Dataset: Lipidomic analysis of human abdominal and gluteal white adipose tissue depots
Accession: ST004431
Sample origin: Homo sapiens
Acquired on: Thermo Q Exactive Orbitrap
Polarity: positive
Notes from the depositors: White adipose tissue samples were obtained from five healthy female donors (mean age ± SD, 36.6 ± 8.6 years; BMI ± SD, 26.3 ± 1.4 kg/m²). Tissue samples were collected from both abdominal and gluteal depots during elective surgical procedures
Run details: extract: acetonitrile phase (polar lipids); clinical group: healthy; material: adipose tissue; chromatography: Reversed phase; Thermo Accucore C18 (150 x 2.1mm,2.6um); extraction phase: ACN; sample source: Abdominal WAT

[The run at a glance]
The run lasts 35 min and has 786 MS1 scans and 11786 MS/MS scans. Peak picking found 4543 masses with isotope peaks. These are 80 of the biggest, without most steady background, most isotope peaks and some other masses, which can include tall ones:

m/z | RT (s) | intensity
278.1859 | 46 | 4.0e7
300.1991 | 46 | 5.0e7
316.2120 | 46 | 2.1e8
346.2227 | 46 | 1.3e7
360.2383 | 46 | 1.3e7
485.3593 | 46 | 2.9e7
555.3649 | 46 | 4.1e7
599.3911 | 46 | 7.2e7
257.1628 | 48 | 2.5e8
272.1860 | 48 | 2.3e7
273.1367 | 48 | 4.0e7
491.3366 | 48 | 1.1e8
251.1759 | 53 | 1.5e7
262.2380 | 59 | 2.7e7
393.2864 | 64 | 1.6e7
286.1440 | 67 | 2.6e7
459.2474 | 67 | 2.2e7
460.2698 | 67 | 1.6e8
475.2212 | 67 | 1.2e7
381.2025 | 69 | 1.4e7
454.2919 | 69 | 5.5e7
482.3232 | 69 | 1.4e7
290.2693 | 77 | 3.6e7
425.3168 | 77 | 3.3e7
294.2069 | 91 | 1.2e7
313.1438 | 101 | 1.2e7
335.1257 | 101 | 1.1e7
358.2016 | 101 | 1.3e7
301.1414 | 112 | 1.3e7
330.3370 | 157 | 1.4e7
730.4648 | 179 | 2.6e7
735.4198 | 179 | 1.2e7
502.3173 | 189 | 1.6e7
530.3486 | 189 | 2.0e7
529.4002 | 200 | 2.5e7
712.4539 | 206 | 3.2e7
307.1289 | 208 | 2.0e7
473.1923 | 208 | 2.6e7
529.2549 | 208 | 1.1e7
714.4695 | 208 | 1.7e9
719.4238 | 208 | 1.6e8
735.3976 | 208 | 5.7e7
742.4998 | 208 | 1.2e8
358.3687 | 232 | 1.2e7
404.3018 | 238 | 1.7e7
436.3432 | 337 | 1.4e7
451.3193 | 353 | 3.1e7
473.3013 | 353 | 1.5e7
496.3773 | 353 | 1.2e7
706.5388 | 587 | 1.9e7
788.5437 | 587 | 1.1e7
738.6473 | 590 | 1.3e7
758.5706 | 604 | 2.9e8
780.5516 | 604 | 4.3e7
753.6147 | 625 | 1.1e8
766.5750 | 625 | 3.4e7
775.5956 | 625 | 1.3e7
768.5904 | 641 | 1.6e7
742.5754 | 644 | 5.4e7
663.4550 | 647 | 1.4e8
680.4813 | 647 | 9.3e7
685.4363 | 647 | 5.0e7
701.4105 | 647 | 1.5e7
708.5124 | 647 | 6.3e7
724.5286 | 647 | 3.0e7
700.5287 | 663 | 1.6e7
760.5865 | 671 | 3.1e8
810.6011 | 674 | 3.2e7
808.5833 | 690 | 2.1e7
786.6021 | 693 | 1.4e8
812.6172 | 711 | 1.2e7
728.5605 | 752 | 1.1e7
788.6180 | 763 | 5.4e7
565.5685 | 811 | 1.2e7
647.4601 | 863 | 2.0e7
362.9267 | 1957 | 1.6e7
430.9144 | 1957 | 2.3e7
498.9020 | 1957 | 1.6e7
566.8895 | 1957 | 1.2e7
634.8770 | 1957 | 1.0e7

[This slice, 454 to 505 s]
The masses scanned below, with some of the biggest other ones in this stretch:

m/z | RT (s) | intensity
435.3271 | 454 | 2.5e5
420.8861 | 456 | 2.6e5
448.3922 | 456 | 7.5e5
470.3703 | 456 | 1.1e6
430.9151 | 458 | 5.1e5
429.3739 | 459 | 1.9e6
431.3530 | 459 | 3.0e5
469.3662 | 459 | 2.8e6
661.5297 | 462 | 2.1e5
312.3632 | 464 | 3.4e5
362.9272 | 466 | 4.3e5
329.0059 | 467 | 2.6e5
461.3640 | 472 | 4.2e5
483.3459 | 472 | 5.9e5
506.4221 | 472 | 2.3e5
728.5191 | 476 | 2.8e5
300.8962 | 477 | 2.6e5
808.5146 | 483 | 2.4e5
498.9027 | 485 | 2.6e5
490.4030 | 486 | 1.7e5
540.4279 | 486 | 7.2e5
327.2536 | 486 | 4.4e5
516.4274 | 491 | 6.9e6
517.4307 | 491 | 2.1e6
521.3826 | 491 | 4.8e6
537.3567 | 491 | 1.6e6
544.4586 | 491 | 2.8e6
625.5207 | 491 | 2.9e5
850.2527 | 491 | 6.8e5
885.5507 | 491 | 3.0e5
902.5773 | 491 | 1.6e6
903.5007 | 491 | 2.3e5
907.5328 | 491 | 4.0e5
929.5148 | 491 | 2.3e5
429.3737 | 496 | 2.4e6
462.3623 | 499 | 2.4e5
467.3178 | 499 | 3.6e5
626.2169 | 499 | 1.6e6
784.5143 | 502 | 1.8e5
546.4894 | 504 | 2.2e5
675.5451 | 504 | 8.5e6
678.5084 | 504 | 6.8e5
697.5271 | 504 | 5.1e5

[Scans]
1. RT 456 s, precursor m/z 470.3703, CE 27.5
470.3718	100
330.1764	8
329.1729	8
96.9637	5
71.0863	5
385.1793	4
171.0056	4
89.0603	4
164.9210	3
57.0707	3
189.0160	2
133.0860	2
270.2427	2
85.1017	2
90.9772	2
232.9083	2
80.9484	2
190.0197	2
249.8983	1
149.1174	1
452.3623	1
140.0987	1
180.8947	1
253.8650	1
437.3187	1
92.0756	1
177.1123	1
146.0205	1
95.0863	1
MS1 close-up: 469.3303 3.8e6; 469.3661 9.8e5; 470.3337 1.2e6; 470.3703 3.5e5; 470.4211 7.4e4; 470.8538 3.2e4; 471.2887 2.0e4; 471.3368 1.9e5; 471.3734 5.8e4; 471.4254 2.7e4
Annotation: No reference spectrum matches. Formula: undetermined. Small ions: 149.1174 C7H17O3+, 133.0860 C6H13O3+, 95.0863 C7H11+, 89.0603 C4H9O2+, 85.1017 C6H13+. Possible markers: 133.0860 (polyethylene glycol unit), 89.0603 (polyethylene glycol unit). The spectrum may be mixed.

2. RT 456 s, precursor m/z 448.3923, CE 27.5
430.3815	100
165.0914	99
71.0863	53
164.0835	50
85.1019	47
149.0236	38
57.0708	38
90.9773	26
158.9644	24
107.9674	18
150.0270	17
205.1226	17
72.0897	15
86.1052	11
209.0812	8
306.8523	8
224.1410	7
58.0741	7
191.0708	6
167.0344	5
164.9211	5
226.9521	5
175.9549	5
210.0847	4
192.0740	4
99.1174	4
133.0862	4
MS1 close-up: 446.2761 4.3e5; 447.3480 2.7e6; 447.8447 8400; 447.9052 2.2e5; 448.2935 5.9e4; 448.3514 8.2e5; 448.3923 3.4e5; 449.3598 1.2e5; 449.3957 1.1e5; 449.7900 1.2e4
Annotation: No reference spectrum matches. Formula: undetermined. Losses from the precursor: H2O to 430.3815. Small ions: 85.1019 C6H13+. The spectrum may be mixed.

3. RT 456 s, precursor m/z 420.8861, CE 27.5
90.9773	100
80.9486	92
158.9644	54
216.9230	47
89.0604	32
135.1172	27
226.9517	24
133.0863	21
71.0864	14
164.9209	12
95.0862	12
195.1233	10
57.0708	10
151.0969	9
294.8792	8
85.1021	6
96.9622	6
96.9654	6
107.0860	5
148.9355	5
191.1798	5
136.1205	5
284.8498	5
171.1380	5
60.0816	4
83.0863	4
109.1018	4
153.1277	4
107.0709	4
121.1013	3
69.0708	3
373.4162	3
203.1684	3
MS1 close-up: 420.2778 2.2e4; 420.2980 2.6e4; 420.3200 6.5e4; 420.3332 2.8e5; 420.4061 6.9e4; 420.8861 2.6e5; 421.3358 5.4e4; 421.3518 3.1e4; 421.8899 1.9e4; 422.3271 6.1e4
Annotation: Likely inorganic or metal-containing ion.

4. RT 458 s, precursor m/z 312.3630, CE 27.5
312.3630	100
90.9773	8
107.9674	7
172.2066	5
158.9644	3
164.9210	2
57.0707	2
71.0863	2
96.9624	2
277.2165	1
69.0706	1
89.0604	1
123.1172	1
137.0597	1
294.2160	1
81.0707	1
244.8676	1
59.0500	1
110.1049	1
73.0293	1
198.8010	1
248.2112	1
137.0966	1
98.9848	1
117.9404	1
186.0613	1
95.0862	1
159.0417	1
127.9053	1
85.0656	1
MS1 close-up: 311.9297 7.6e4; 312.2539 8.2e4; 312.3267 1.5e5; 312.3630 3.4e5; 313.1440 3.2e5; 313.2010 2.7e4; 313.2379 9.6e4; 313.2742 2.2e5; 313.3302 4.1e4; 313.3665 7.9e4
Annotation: Best ion formula, uncertain: C21H46N+. This spectrum alone may not be enough to confirm it. The spectrum may be mixed.

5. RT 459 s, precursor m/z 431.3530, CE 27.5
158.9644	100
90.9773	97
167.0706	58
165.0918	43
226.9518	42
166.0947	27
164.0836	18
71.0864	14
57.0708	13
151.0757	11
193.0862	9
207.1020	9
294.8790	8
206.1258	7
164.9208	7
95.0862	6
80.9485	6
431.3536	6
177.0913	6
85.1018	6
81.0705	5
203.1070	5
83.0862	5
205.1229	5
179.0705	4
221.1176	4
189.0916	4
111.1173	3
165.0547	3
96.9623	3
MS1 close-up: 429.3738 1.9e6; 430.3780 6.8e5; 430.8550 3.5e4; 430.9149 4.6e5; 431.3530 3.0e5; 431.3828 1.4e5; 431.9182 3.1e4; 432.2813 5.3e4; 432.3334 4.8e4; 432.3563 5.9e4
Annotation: Best ion formula, uncertain: C28H47O3+. Some main peaks are unassigned, so the spectrum may be mixed. The spectrum may be mixed.

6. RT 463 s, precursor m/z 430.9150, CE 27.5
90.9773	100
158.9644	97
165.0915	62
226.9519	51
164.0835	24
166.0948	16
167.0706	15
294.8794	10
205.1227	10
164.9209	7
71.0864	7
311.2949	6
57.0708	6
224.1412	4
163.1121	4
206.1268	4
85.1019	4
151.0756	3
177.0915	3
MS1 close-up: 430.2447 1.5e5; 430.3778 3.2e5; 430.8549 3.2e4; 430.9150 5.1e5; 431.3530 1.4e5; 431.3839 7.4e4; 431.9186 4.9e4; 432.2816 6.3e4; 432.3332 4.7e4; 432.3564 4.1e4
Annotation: Likely salt cluster ion.

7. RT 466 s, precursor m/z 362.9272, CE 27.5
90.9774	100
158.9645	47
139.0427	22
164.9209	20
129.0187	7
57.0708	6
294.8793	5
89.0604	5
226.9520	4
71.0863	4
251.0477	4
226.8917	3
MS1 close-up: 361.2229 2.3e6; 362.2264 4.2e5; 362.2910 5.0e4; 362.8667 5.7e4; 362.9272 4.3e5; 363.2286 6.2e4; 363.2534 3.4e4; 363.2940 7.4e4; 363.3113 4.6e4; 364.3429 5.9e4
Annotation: Likely salt cluster ion.

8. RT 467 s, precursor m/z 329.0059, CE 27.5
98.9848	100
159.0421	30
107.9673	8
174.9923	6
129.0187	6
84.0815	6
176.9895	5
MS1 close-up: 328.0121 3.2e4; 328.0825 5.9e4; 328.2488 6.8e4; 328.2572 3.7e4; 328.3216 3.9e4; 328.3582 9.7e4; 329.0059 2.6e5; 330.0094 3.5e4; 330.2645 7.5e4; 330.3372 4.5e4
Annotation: The ion is C9H19Cl3O4P+. The selected precursor is its M+2 isotope peak.

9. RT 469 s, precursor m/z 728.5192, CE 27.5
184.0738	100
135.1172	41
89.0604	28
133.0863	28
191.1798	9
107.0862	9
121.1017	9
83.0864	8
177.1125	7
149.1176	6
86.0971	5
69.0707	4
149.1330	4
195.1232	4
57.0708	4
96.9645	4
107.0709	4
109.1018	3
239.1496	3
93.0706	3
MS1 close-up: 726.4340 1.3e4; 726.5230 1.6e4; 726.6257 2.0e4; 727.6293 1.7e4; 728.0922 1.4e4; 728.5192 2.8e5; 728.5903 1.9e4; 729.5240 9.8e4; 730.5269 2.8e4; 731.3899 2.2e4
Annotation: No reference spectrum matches. Formula: undetermined. Small ions: 149.1176 C7H17O3+, 135.1172 C10H15+, 133.0863 C6H13O3+, 121.1017 C9H13+, 107.0862 C8H11+, 89.0604 C4H9O2+. Possible markers: 133.0863 (polyethylene glycol unit), 89.0604 (polyethylene glycol unit).

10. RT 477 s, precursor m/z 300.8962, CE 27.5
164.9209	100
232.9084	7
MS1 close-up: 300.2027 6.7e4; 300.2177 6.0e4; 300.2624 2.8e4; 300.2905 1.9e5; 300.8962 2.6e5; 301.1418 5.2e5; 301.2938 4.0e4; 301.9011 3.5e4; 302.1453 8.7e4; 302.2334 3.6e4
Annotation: Likely inorganic or metal-containing ion. The spectrum may be mixed.

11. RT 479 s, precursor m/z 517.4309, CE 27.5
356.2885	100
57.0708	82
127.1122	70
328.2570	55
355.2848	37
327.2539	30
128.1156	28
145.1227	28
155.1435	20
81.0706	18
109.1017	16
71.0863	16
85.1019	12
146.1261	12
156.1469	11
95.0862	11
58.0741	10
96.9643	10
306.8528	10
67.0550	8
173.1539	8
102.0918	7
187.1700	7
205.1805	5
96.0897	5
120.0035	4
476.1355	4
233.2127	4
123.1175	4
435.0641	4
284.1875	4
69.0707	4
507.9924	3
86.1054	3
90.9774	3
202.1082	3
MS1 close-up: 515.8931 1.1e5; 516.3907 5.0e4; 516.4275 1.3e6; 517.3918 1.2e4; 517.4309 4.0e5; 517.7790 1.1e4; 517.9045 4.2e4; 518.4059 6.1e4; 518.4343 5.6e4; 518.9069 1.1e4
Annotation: The ion is C29H58NO6+. The selected precursor is its M+1 isotope peak.

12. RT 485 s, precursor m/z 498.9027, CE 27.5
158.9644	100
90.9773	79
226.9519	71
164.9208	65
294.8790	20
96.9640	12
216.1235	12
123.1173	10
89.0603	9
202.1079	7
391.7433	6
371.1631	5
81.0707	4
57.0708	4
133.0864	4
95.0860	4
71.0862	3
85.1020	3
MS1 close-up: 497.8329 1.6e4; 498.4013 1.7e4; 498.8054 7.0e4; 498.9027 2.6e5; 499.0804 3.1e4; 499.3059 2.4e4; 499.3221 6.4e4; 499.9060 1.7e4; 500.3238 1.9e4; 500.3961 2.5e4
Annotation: Likely salt cluster ion.

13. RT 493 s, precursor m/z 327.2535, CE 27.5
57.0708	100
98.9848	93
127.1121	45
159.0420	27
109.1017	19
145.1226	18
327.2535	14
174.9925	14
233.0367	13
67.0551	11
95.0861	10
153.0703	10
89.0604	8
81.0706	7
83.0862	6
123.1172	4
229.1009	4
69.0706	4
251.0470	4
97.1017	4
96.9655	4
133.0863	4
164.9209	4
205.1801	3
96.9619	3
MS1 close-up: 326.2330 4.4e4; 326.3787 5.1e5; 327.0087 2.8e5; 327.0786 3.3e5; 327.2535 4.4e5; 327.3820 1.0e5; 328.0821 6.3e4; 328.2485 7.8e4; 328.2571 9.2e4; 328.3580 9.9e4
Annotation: Best ion formula, uncertain: C19H35O4+. This scan alone may not settle the call. The spectrum may be mixed.
Peaks: 57.0708: C4H9+; 67.0551: C5H7+; 69.0706: C5H9+; 81.0706: C6H9+; 83.0862: C6H11+; 95.0861: C7H11+; 97.1017: C7H13+; 109.1017: C8H13+; 123.1172: C9H15+; 127.1121: C8H15O+; 145.1226: C8H17O2+; 327.2535: C19H35O4+ (precursor)

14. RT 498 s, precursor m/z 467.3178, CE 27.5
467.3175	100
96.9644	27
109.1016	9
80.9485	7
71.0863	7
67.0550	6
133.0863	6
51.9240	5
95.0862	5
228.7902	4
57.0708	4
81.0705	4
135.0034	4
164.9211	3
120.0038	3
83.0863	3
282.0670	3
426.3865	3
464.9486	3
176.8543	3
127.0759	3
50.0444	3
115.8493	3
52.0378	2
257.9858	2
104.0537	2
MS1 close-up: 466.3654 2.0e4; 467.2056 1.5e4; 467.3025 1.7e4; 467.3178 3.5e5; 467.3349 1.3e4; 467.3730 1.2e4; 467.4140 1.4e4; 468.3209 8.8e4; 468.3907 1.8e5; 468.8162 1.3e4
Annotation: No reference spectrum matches. Formula: undetermined. Small ions: 133.0863 C6H13O3+, 127.0759 C7H11O2+, 109.1016 C8H13+, 95.0862 C7H11+, 83.0863 C6H11+, 81.0705 C6H9+, 71.0863 C5H11+. Possible markers: 133.0863 (polyethylene glycol unit).

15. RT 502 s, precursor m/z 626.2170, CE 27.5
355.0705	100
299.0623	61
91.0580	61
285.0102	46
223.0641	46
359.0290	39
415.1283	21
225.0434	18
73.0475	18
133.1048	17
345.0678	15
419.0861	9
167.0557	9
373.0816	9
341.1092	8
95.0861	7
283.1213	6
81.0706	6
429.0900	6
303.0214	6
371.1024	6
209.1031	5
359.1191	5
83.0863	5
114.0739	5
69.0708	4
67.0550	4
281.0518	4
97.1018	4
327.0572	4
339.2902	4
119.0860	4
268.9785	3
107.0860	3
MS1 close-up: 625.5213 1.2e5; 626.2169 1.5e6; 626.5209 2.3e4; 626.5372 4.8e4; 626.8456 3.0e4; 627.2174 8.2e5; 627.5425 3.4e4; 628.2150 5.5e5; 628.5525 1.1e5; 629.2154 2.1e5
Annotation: Likely siloxane background ion.

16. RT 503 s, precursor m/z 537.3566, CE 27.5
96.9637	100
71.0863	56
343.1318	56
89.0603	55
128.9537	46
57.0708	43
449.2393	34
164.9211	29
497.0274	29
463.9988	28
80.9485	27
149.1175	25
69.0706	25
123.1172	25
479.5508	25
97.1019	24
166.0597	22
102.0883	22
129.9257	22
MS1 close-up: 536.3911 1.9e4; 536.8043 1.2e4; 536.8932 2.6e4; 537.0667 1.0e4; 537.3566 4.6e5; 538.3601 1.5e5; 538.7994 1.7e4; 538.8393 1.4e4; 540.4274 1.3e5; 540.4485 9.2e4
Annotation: The ion is C29H54KO6+. Another ion of the same compound would help confirm this. Some main peaks are unassigned, so the spectrum may be mixed.

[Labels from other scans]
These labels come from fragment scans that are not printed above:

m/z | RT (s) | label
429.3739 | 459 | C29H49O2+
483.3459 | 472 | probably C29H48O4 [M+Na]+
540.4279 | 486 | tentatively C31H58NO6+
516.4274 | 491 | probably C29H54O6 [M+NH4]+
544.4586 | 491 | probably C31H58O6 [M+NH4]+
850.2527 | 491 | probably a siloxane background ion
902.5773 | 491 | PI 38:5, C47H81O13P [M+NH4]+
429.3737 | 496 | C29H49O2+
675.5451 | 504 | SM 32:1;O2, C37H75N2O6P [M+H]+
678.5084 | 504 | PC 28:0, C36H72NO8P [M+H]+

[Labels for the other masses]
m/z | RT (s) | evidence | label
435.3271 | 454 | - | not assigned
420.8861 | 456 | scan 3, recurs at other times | probably an inorganic or metal-containing ion (perhaps background, or a peak's tail)
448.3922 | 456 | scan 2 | not assigned
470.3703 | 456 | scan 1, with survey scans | probably an isotope peak of 469.3662
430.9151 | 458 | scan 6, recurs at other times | probably a salt cluster ion (perhaps background, or a peak's tail)
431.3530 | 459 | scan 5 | tentatively C28H47O3+ (the spectrum may be mixed)
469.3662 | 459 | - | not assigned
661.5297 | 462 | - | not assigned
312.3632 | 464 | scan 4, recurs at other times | tentatively C21H46N+ (the spectrum may be mixed) (perhaps background, or a peak's tail)
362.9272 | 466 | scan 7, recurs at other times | probably a salt cluster ion (perhaps background, or a peak's tail)
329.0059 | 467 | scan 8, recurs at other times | perhaps an isotope peak of C9H19Cl3O4P+ (perhaps background, or a peak's tail)
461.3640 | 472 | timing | probably [M+H]+ of the molecule that gives 483.3459 (C29H48O4)
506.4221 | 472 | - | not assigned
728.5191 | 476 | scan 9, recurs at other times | not assigned (perhaps background, or a peak's tail)
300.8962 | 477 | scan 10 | probably an inorganic or metal-containing ion
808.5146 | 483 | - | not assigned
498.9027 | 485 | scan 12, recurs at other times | probably a salt cluster ion (perhaps background, or a peak's tail)
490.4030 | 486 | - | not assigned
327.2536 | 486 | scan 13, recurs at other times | tentatively C19H35O4+ (the spectrum may be mixed) (perhaps background, or a peak's tail)
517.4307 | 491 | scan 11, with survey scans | probably an isotope peak of 516.4274
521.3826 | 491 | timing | probably [M+Na]+ of the molecule that gives 516.4274 (C29H54O6)
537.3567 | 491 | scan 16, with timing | probably [M+K]+ of the molecule that gives 516.4274 (C29H54O6)
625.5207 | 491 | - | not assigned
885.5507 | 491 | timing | probably [M+H]+ of the molecule that gives 902.5773 (PI 38:5)
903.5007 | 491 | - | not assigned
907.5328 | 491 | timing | probably [M+Na]+ of the molecule that gives 902.5773 (PI 38:5)
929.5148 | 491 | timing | probably [M+2Na-H]+ of the molecule that gives 902.5773 (PI 38:5)
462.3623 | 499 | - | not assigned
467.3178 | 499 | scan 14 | not assigned
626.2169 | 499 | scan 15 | probably a siloxane background ion
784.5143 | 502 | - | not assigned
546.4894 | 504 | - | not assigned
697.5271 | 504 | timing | probably [M+Na]+ of the molecule that gives 675.5451 (SM 32:1;O2)

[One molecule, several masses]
- At 472 s, 2 masses probably come from one molecule, C29H48O4: 483.3459 [M+Na]+ and 461.3640 [M+H]+.
- At 491 s, 4 masses probably come from one molecule, PI 38:5 (C47H81O13P): 902.5773 [M+NH4]+, 885.5507 [M+H]+, 907.5328 [M+Na]+ and 929.5148 [M+2Na-H]+.
- At 491 s, 3 masses probably come from one molecule, C29H54O6: 516.4274 [M+NH4]+, 521.3826 [M+Na]+ and 537.3567 [M+K]+.
- At 504 s, 2 masses probably come from one molecule, SM 32:1;O2 (C37H75N2O6P): 675.5451 [M+H]+ and 697.5271 [M+Na]+.